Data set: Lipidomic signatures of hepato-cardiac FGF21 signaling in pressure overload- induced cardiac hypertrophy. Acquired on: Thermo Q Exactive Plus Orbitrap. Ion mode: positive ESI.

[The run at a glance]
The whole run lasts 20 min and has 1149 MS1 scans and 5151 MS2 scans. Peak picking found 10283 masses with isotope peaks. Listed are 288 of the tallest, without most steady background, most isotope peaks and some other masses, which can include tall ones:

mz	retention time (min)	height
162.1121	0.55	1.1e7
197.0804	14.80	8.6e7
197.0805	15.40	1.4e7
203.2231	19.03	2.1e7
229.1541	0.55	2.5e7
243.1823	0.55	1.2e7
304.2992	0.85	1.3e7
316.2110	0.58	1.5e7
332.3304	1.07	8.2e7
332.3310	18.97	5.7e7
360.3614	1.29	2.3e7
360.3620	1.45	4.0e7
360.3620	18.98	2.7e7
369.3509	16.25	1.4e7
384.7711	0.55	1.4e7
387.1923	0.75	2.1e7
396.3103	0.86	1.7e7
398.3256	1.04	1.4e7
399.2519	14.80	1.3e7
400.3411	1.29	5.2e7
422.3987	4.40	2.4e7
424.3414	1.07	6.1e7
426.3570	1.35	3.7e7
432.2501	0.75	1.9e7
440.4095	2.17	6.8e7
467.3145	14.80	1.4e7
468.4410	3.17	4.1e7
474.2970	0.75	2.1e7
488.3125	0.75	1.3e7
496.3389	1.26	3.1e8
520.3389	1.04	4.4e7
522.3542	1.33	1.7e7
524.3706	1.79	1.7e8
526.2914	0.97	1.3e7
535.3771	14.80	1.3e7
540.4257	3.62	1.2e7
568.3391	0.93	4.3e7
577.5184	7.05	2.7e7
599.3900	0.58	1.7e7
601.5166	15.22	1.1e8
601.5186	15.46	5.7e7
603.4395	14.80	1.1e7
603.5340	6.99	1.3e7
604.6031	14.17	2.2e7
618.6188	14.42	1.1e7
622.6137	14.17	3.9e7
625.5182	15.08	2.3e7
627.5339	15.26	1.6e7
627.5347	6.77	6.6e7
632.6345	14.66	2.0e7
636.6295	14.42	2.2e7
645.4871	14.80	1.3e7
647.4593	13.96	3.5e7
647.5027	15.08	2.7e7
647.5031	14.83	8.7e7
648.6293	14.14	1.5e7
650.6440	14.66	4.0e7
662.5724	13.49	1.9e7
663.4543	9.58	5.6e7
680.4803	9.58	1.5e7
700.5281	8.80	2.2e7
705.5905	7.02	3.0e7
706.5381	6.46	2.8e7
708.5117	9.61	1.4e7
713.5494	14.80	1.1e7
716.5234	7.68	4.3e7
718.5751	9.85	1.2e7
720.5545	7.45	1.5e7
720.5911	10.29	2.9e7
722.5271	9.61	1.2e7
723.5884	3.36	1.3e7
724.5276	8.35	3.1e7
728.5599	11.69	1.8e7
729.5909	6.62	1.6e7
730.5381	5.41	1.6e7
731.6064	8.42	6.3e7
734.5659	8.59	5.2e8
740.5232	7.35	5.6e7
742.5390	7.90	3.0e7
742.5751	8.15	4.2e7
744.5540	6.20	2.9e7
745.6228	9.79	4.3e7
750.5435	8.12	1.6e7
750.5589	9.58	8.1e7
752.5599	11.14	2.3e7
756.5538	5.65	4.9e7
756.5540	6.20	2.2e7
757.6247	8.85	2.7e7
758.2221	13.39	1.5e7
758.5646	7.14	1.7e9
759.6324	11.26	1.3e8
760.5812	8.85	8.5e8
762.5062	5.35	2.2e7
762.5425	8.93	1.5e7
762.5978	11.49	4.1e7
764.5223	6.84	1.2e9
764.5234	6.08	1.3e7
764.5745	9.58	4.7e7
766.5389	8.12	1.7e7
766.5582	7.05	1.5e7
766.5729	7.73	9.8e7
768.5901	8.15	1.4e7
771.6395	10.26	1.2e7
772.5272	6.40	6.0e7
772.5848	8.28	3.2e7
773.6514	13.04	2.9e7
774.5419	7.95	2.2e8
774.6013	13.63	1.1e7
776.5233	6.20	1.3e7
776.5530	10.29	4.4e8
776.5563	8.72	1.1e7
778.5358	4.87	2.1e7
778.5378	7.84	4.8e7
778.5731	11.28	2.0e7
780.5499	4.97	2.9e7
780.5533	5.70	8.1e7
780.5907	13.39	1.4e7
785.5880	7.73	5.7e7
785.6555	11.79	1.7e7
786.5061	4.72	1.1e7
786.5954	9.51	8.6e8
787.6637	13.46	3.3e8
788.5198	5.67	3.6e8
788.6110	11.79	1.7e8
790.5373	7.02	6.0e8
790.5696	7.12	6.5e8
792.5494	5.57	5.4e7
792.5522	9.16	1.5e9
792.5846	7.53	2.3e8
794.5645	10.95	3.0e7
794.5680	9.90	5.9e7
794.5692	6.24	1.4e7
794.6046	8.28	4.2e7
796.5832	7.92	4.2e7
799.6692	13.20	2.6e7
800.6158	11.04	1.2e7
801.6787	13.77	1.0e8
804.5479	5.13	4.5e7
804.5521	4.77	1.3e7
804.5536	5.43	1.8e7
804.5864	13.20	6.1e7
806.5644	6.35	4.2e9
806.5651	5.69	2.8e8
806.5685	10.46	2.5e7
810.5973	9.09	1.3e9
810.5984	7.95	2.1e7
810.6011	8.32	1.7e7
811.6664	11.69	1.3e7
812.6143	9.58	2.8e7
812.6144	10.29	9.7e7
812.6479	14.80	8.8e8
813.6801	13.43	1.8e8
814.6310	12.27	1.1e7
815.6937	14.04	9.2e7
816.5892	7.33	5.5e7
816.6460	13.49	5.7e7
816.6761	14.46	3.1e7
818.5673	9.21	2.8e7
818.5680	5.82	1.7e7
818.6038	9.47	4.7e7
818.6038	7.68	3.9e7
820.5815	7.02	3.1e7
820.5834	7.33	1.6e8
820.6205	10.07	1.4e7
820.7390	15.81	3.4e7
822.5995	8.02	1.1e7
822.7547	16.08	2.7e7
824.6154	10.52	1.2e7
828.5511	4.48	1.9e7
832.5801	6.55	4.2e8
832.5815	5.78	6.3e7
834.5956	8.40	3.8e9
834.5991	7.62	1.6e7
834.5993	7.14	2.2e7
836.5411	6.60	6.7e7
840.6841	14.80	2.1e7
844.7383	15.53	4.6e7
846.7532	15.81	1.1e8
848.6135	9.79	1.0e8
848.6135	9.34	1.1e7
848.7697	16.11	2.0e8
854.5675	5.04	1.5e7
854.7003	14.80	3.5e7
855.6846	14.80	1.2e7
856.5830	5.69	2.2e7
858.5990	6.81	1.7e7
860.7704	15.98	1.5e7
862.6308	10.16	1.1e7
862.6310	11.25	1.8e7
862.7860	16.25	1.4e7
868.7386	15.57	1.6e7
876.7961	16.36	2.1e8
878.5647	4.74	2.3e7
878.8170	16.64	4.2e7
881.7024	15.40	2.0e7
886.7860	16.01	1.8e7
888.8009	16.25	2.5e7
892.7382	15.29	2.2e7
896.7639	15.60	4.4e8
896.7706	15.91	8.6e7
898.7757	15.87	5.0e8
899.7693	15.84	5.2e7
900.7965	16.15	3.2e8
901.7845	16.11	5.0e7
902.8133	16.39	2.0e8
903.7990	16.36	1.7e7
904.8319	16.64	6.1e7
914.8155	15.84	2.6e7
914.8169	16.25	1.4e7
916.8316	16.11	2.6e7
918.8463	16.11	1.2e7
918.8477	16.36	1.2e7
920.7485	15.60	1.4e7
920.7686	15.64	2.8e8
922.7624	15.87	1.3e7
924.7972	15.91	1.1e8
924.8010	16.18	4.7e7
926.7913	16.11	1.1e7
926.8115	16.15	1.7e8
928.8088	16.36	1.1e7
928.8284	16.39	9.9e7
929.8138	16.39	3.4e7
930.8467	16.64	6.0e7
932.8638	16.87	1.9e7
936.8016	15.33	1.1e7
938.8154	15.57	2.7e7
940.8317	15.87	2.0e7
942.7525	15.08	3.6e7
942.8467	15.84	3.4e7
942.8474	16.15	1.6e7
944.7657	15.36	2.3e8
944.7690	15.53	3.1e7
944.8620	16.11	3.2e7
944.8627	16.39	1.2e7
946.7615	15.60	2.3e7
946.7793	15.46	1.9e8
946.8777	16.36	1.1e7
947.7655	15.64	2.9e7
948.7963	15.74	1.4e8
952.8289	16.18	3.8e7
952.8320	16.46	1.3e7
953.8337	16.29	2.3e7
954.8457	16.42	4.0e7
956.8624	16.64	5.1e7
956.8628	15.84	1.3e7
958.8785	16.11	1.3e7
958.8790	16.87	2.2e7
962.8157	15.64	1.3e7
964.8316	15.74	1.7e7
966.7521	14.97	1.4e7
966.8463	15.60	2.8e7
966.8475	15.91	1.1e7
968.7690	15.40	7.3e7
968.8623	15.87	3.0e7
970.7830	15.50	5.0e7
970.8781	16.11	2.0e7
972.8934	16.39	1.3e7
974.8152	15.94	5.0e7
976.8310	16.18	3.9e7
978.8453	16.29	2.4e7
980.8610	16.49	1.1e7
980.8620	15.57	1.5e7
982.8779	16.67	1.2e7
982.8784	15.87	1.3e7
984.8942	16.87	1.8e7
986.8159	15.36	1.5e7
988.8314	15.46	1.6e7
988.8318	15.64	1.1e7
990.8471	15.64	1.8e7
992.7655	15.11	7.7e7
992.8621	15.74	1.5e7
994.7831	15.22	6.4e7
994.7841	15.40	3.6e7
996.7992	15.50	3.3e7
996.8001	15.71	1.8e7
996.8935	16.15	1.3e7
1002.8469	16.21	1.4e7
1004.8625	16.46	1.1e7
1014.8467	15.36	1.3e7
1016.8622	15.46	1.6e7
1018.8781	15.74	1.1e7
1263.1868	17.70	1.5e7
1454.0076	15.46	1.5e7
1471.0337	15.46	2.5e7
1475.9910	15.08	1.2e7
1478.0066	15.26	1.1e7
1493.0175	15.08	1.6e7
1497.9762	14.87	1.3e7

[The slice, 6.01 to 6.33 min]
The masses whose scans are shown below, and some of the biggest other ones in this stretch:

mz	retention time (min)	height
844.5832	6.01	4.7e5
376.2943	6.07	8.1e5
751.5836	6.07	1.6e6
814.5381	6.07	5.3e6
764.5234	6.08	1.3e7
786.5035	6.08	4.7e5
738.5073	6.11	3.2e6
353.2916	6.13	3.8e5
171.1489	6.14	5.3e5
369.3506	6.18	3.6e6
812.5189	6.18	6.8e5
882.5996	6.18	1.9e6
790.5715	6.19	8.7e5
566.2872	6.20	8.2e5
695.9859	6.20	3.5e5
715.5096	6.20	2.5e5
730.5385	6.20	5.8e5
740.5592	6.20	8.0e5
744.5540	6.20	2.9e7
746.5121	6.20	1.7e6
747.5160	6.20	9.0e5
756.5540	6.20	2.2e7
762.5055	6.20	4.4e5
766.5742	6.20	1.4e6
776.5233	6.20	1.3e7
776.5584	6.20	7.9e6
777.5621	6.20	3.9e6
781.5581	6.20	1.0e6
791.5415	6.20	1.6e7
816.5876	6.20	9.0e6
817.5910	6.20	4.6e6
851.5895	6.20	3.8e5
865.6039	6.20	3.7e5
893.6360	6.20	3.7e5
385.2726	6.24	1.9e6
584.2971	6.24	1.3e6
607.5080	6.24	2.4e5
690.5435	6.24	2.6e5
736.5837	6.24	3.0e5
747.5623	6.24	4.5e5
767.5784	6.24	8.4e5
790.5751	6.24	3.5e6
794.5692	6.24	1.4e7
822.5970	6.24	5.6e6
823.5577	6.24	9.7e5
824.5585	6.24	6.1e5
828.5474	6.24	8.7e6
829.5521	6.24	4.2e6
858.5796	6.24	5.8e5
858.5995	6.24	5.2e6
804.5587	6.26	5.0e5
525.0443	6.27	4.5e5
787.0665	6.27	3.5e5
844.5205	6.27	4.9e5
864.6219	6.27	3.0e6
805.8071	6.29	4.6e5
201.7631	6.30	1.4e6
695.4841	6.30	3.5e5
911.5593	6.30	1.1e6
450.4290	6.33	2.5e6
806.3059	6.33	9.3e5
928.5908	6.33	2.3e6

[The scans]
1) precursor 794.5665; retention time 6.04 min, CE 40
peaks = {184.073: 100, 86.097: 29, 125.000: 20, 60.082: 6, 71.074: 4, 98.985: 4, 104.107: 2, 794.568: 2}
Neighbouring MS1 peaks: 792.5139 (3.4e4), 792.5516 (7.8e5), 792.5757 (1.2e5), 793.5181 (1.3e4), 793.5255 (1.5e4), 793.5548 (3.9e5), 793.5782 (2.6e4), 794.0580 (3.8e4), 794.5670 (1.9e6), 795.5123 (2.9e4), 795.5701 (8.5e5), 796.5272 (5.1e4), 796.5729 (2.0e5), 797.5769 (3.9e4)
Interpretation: Tentative composition C45H81NO8P+.
Peak assignments: 794.568 = C45H81NO8P+ precursor; 184.073 = C5H15NO4P+; 125.000 = C2H6O4P+; 86.097 = C5H12N+; 60.082 = C3H10N+

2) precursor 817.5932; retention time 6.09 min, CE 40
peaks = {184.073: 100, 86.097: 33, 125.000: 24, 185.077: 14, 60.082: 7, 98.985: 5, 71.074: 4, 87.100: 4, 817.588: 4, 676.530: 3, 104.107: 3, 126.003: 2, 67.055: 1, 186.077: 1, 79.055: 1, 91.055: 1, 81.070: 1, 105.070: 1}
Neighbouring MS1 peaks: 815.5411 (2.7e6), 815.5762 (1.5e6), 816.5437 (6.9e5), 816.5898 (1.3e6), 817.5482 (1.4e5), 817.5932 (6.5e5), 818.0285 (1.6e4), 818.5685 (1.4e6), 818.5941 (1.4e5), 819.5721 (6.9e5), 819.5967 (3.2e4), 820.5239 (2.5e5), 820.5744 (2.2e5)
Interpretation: Tentative composition C48H83NO7P+. Class: Glycerophospholipids. The selected precursor is its M+1 isotope peak.

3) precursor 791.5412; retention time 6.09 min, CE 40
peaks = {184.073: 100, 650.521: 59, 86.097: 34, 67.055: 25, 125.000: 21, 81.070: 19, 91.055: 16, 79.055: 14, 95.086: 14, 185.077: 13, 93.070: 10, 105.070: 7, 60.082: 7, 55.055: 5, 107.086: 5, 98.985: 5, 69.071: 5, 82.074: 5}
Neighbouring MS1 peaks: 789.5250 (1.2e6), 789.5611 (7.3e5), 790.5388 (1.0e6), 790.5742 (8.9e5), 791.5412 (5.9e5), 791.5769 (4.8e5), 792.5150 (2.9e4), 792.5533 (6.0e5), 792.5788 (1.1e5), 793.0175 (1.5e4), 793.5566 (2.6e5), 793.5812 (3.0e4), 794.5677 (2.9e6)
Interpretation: Tentative composition C45H77NO8P+. Class: Glycerophospholipids. The selected precursor is its M+1 isotope peak.

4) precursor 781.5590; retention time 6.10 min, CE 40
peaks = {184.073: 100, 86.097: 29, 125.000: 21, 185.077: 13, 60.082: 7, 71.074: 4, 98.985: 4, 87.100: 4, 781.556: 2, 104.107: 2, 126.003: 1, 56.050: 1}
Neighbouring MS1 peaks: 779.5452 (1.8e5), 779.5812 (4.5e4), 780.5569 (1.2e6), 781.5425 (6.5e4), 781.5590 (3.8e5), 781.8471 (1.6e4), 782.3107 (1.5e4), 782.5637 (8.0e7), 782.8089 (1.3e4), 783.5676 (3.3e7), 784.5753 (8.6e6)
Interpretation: Tentative composition C44H79NO8P+. The selected precursor is its M+1 isotope peak.

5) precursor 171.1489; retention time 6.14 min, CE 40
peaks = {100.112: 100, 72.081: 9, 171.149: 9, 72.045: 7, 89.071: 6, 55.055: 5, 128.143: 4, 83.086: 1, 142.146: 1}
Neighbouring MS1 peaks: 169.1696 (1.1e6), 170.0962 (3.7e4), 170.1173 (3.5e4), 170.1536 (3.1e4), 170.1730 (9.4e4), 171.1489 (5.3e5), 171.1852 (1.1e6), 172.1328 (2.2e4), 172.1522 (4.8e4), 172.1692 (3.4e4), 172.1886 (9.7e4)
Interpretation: C9H19N2O+; most likely C9H18N2O as [M+H]+. No structure assigned. The spectrum may be mixed.
Possible structures for C9H18N2O [M+H]+ (probability): 2-amino-N-cyclohexylpropanamide, CC(N)C(=O)NC1CCCCC1 21%; none of these 79%
Peak assignments: 171.149 = C9H19N2O+ precursor; 128.143 = C8H18N+ loss of HNCO; 100.112 = C6H14N+ loss of C3H5NO; 89.071 = C3H9N2O+ loss of C6H10; 72.081 = C4H10N+ loss of C5H9NO; 72.045 = C3H6NO+ loss of C6H13N; 55.055 = C4H7+

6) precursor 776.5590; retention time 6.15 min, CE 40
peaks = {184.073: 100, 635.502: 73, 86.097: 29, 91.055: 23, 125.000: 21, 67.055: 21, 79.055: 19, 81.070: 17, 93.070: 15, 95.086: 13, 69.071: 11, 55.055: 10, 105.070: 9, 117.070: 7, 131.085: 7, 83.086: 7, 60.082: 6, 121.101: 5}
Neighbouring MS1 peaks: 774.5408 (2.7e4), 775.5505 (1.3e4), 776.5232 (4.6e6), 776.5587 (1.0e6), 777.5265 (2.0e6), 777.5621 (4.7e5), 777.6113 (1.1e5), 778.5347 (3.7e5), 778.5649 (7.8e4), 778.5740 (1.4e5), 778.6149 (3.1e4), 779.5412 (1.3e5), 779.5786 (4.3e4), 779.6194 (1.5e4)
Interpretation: Tentative composition C45H79NO7P+. The spectrum may be mixed.
Peak assignments: 184.073 = C5H15NO4P+; 131.085 = C10H11+; 125.000 = C2H6O4P+; 121.101 = C9H13+; 117.070 = C9H9+; 105.070 = C8H9+; 95.086 = C7H11+; 93.070 = C7H9+; 91.055 = C7H7+; 86.097 = C5H12N+; 83.086 = C6H11+; 81.070 = C6H9+; 79.055 = C6H7+; 69.071 = C5H9+; 67.055 = C5H7+; 60.082 = C3H10N+; 55.055 = C4H7+

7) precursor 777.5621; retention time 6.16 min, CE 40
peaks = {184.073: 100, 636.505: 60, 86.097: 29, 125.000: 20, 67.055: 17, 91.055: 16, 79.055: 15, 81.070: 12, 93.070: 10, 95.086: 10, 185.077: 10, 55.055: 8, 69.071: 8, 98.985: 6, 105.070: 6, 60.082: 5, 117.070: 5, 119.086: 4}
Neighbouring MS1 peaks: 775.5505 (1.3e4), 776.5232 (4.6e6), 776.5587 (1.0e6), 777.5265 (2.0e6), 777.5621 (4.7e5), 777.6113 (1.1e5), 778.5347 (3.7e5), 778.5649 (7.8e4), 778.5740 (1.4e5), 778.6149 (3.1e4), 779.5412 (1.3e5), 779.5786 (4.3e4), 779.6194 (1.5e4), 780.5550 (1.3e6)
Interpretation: Tentative composition C45H79NO7P+. The spectrum may be mixed.

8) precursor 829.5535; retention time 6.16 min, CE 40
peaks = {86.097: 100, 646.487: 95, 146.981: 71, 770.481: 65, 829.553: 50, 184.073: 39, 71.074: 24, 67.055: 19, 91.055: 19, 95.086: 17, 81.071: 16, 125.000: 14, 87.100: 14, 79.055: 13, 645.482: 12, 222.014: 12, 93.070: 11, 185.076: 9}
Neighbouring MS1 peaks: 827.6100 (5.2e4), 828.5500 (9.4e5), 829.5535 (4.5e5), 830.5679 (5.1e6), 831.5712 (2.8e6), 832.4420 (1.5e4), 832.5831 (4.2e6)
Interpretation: Likely the lipid PC 38:6 (C46H80NO8P, [M+Na]+). The selected precursor is its M+1 isotope peak.

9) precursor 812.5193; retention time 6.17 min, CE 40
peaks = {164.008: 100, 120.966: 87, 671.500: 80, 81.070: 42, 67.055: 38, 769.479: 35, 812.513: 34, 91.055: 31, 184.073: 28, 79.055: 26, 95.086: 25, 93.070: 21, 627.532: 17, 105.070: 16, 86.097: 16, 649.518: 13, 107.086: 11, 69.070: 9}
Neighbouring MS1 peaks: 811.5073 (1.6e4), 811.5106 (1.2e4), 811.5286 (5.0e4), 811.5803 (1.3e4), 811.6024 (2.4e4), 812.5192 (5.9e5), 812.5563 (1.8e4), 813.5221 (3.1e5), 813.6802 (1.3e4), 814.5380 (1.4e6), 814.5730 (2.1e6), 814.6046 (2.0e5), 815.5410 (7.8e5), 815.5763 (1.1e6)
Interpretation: Tentative composition C45H76NNaO8P+. Class: Glycerophospholipids.
Peak assignments: 769.479 = C43H71NaO8P+ loss of C2H5N; 164.008 = C2H8NNaO4P+; 107.086 = C8H11+; 105.070 = C8H9+; 95.086 = C7H11+; 93.070 = C7H9+; 91.055 = C7H7+; 86.097 = C5H12N+; 81.070 = C6H9+; 79.055 = C6H7+; 69.070 = C5H9+; 67.055 = C5H7+

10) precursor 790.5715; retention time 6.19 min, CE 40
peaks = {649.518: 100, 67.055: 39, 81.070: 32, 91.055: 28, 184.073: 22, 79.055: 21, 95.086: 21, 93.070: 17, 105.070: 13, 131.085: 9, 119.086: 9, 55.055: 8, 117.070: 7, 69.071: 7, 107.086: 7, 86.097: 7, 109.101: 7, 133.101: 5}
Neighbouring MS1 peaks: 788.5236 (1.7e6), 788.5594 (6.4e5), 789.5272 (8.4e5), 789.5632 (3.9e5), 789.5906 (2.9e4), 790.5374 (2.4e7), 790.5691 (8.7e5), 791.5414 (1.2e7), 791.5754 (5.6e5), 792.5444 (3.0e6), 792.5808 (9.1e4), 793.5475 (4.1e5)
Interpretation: Likely the lipid PC O-36:4 (C44H82NO7P, [M+Na]+). This ion alone may not settle the call. The spectrum may be mixed.
Peak assignments: 133.101 = C10H13+; 131.085 = C10H11+; 119.086 = C9H11+; 117.070 = C9H9+; 109.101 = C8H13+; 107.086 = C8H11+; 105.070 = C8H9+; 95.086 = C7H11+; 93.070 = C7H9+; 91.055 = C7H7+; 86.097 = C5H12N+; 81.070 = C6H9+; 79.055 = C6H7+; 69.071 = C5H9+; 67.055 = C5H7+; 55.055 = C4H7+

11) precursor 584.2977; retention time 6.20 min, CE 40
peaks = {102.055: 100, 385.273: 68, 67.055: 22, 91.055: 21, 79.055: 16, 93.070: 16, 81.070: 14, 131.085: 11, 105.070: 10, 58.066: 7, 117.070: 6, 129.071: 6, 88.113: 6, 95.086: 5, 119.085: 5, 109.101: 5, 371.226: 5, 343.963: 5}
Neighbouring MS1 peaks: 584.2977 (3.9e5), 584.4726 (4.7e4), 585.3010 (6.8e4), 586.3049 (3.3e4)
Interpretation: By mass alone: 131.085 C10H11+, 129.071 C10H9+, 119.085 C9H11+, 117.070 C9H9+, 105.070 C8H9+, 102.055 C4H8NO2+, 95.086 C7H11+, 93.070 C7H9+, 91.055 C7H7+, 88.113 C5H14N+, 81.070 C6H9+, 79.055 C6H7+, 67.055 C5H7+, 58.066 C3H8N+. Often a marker: 91.055 (benzyl or tropylium); isomers are possible. Formula candidates: C29H47NO9P+ 0.42.

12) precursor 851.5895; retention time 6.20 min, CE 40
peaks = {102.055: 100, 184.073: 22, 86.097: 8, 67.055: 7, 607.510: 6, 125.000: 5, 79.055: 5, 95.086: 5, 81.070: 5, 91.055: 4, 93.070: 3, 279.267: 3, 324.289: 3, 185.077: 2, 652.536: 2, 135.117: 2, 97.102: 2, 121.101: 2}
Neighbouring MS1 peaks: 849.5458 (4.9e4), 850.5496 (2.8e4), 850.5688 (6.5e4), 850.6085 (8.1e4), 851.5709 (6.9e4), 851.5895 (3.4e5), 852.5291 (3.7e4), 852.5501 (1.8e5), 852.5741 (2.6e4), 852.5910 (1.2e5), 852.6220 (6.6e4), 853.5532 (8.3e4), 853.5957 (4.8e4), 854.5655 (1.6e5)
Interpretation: Tentative composition C47H84N2O9P+. This ion alone may not settle the call.
Peak assignments: 184.073 = C5H15NO4P+; 125.000 = C2H6O4P+; 102.055 = C4H8NO2+; 95.086 = C7H11+; 91.055 = C7H7+; 86.097 = C5H12N+; 81.070 = C6H9+; 79.055 = C6H7+; 67.055 = C5H7+

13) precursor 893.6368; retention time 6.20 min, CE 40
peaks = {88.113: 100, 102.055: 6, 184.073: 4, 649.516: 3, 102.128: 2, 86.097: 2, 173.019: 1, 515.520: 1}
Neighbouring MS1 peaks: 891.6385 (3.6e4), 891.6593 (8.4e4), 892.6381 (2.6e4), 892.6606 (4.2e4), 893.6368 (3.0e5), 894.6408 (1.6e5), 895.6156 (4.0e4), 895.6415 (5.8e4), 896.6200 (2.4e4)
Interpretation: By mass alone: 102.055 C4H8NO2+, 88.113 C5H14N+.

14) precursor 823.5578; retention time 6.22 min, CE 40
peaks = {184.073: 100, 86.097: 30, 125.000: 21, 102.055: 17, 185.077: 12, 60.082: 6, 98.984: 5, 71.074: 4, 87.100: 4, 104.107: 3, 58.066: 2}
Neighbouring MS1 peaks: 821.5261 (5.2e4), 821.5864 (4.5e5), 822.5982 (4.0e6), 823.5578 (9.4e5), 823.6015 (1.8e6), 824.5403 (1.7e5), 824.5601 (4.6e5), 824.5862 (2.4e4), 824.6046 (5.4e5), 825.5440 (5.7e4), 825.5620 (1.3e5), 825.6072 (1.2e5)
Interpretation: By mass alone: 102.055 C4H8NO2+, 86.097 C5H12N+, 60.082 C3H10N+. The spectrum may be mixed.

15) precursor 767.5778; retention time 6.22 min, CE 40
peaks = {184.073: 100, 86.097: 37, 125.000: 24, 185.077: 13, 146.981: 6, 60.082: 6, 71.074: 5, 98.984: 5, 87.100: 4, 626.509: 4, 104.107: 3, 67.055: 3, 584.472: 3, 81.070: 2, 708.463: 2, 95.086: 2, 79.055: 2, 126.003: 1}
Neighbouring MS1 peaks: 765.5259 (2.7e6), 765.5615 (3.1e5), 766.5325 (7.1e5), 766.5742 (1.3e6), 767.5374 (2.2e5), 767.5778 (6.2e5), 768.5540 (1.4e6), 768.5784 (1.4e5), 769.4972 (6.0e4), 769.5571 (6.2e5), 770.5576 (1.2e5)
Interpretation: Ion formula C44H81NO7P+; adduct and structure open. Class: Glycerophospholipids. The selected precursor is its M+1 isotope peak.

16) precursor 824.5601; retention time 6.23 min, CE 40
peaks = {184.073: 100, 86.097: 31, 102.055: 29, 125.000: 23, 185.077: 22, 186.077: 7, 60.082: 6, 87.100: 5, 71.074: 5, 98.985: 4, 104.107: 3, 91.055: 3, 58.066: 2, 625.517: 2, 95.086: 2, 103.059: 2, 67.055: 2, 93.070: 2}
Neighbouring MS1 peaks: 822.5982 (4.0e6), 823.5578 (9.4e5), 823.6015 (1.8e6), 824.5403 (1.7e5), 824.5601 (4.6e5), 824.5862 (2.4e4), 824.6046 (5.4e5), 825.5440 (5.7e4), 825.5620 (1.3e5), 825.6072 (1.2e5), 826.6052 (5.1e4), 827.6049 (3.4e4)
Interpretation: By mass alone: 102.055 C4H8NO2+, 86.097 C5H12N+, 60.082 C3H10N+. The spectrum may be mixed.

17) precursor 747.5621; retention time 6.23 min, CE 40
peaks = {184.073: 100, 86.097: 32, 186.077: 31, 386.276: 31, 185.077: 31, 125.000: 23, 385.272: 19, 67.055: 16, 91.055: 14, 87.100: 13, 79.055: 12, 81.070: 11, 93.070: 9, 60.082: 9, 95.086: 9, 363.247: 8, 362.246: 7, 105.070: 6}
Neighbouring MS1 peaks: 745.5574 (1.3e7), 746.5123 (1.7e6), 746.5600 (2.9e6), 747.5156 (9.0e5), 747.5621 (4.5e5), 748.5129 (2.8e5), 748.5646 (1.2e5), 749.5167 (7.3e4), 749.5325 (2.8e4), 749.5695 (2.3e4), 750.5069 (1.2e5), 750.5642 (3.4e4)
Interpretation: Tentatively the lipid PC 32:2 (C40H76NO8P, [M+NH4]+). The spectrum may be mixed.
Peak assignments: 362.246 = C18H37NO4P+; 184.073 = C5H15NO4P+; 125.000 = C2H6O4P+; 105.070 = C8H9+; 95.086 = C7H11+; 93.070 = C7H9+; 91.055 = C7H7+; 86.097 = C5H12N+; 81.070 = C6H9+; 79.055 = C6H7+; 67.055 = C5H7+; 60.082 = C3H10N+

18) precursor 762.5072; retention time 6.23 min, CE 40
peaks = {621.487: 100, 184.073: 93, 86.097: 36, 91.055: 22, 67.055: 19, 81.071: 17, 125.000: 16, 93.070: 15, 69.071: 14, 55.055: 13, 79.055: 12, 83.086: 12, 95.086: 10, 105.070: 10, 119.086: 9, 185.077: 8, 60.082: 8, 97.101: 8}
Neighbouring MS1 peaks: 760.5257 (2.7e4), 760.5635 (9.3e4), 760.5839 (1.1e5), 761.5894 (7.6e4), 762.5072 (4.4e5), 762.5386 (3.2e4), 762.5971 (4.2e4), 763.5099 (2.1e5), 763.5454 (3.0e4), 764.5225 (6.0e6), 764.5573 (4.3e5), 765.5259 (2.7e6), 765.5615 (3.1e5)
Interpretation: Tentative composition C41H74NNaO8P+. Class: Glycerophospholipids. This ion alone may not settle the call.
Peak assignments: 621.487 = C39H66NaO4+; 119.086 = C9H11+; 105.070 = C8H9+; 97.101 = C7H13+; 95.086 = C7H11+; 93.070 = C7H9+; 91.055 = C7H7+; 86.097 = C5H12N+; 83.086 = C6H11+; 81.071 = C6H9+; 79.055 = C6H7+; 69.071 = C5H9+; 67.055 = C5H7+; 60.082 = C3H10N+; 55.055 = C4H7+

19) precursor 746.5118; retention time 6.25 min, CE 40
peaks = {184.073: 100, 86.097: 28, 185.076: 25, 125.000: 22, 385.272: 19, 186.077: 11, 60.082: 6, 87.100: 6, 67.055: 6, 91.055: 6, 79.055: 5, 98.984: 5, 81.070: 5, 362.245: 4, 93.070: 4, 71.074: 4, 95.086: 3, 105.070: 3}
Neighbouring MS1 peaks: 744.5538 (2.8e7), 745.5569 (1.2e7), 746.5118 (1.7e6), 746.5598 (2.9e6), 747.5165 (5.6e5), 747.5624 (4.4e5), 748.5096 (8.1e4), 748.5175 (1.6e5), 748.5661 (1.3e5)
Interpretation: Tentatively the lipid PE 38:6 (C43H74NO8P, [M+H-H2O]+). This ion alone may not settle the call. The spectrum may be mixed.
Peak assignments: 385.272 = C18H42O6P+; 362.245 = C18H37NO4P+; 184.073 = C5H15NO4P+; 125.000 = C2H6O4P+; 98.984 = H4O4P+; 91.055 = C7H7+; 86.097 = C5H12N+; 81.070 = C6H9+; 79.055 = C6H7+; 67.055 = C5H7+; 60.082 = C3H10N+

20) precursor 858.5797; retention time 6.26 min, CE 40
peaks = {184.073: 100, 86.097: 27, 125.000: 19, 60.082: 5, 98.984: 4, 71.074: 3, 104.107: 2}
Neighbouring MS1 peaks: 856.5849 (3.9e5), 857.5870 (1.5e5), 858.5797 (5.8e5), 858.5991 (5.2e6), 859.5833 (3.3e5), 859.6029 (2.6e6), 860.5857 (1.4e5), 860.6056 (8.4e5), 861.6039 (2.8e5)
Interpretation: Tentative composition C46H85NO11P+. Class: Glycerophospholipids. This scan alone may not settle the call. The spectrum may be mixed.
Peak assignments: 184.073 = C5H15NO4P+; 125.000 = C2H6O4P+; 86.097 = C5H12N+; 60.082 = C3H10N+

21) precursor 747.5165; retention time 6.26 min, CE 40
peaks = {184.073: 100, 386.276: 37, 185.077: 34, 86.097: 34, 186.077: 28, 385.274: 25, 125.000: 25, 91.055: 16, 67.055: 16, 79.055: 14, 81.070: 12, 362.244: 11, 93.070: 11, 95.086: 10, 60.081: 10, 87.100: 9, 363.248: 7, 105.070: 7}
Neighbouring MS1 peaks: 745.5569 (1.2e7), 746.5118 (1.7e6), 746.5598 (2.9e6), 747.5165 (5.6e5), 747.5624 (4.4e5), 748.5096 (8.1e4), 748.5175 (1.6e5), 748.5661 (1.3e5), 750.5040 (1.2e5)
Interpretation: Tentative composition C43H73NO7P+. The selected precursor is its M+1 isotope peak.

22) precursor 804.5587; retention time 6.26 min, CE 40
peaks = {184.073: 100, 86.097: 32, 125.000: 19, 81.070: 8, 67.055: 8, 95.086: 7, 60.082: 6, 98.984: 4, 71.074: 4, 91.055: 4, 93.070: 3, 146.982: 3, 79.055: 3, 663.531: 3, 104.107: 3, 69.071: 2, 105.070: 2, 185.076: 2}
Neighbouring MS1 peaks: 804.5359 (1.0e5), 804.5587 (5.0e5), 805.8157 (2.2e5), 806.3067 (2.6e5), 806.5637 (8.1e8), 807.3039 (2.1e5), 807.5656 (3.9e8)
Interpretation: C46H79NO8P+; most likely C46H78NO8P as [M+H]+. No structure assigned. Class: Glycerophospholipids. This scan alone may not settle the call.
Peak assignments: 184.073 = C5H15NO4P+; 125.000 = C2H6O4P+; 98.984 = H4O4P+; 95.086 = C7H11+; 86.097 = C5H12N+; 81.070 = C6H9+; 67.055 = C5H7+; 60.082 = C3H10N+

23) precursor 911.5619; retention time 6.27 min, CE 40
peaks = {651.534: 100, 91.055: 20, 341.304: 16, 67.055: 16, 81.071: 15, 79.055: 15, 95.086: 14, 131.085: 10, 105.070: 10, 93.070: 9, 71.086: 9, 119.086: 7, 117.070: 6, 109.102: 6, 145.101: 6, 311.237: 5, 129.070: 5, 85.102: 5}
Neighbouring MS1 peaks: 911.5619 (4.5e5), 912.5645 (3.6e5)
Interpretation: Likely the lipid PI 40:6 (C49H83O13P, [M+H]+).
Peak assignments: 341.304 = C21H41O3+; 145.101 = C11H13+; 131.085 = C10H11+; 129.070 = C10H9+; 119.086 = C9H11+; 117.070 = C9H9+; 109.102 = C8H13+; 105.070 = C8H9+; 95.086 = C7H11+; 93.070 = C7H9+; 91.055 = C7H7+; 85.102 = C6H13+; 81.071 = C6H9+; 79.055 = C6H7+; 71.086 = C5H11+; 67.055 = C5H7+

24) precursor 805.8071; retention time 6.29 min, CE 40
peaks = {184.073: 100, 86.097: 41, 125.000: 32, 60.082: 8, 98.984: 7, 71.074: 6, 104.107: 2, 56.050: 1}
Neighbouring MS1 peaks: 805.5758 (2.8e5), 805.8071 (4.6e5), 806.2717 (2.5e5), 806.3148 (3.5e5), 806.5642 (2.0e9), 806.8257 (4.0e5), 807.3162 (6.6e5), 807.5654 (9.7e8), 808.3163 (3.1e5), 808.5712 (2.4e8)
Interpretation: By mass alone: 86.097 C5H12N+, 60.082 C3H10N+. The spectrum may be mixed.

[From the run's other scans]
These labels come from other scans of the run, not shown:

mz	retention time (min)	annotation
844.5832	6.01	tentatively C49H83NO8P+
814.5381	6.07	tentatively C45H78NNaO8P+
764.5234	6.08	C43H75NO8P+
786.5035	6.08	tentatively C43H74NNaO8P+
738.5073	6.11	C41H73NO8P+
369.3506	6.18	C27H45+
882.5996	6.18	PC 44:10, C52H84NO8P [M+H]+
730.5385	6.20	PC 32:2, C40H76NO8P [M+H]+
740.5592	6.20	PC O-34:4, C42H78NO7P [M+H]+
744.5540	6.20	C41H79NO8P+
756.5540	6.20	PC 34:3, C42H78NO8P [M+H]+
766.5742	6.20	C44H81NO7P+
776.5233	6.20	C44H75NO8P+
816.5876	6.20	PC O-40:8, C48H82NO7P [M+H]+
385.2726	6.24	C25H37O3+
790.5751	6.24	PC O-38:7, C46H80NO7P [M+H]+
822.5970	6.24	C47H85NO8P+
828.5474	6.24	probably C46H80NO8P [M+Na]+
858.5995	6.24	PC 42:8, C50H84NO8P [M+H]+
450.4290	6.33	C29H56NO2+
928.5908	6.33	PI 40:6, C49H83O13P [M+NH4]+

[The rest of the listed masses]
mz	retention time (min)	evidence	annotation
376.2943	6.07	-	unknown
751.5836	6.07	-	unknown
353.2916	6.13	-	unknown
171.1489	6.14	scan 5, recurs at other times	probably C9H18N2O [M+H]+ (the spectrum may be mixed) (perhaps background, or a peak's tail)
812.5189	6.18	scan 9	tentatively C45H76NNaO8P+
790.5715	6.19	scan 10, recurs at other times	likely PC O-36:4, C44H82NO7P [M+Na]+ (the spectrum may be mixed) (perhaps background, or a peak's tail)
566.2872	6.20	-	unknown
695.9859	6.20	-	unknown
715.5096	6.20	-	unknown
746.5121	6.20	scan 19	tentatively PE 38:6, C43H74NO8P [M+H-H2O]+ (the spectrum may be mixed)
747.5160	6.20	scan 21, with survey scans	probably an isotope peak of 746.5121
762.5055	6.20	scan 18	tentatively C41H74NNaO8P+
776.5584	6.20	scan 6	tentatively C45H79NO7P+ (the spectrum may be mixed)
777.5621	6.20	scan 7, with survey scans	probably an isotope peak of 776.5584
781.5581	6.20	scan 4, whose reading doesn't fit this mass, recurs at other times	unknown (perhaps background, or a peak's tail)
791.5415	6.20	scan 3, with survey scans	probably an isotope peak of 790.5377
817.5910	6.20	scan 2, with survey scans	probably an isotope peak of 816.5876
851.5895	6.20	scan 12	tentatively C47H84N2O9P+
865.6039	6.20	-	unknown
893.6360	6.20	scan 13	unknown
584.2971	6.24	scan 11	unknown
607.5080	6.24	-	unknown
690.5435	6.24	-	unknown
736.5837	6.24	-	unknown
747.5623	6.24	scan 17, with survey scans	probably an isotope peak of 744.5540, and not the ion that its scan alone suggests
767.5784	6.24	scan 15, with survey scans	probably an isotope peak of 766.5742
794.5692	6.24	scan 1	tentatively C45H81NO8P+
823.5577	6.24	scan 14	unknown
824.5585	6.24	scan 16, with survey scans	probably an isotope peak of 823.5577
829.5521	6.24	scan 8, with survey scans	probably an isotope peak of 828.5474
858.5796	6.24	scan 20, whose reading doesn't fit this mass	unknown
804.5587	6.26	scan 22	probably C46H78NO8P [M+H]+
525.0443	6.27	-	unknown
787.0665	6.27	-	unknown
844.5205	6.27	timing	probably [M+K]+ of the molecule that gives 828.5474 (C46H80NO8P)
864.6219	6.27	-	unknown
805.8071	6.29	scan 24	unknown
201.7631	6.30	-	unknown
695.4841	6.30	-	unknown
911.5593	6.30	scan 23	likely PI 40:6, C49H83O13P [M+H]+
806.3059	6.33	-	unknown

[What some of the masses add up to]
- At 6.24 min, 2 masses probably come from one molecule, C46H80NO8P: 828.5474 [M+Na]+ and 844.5205 [M+K]+.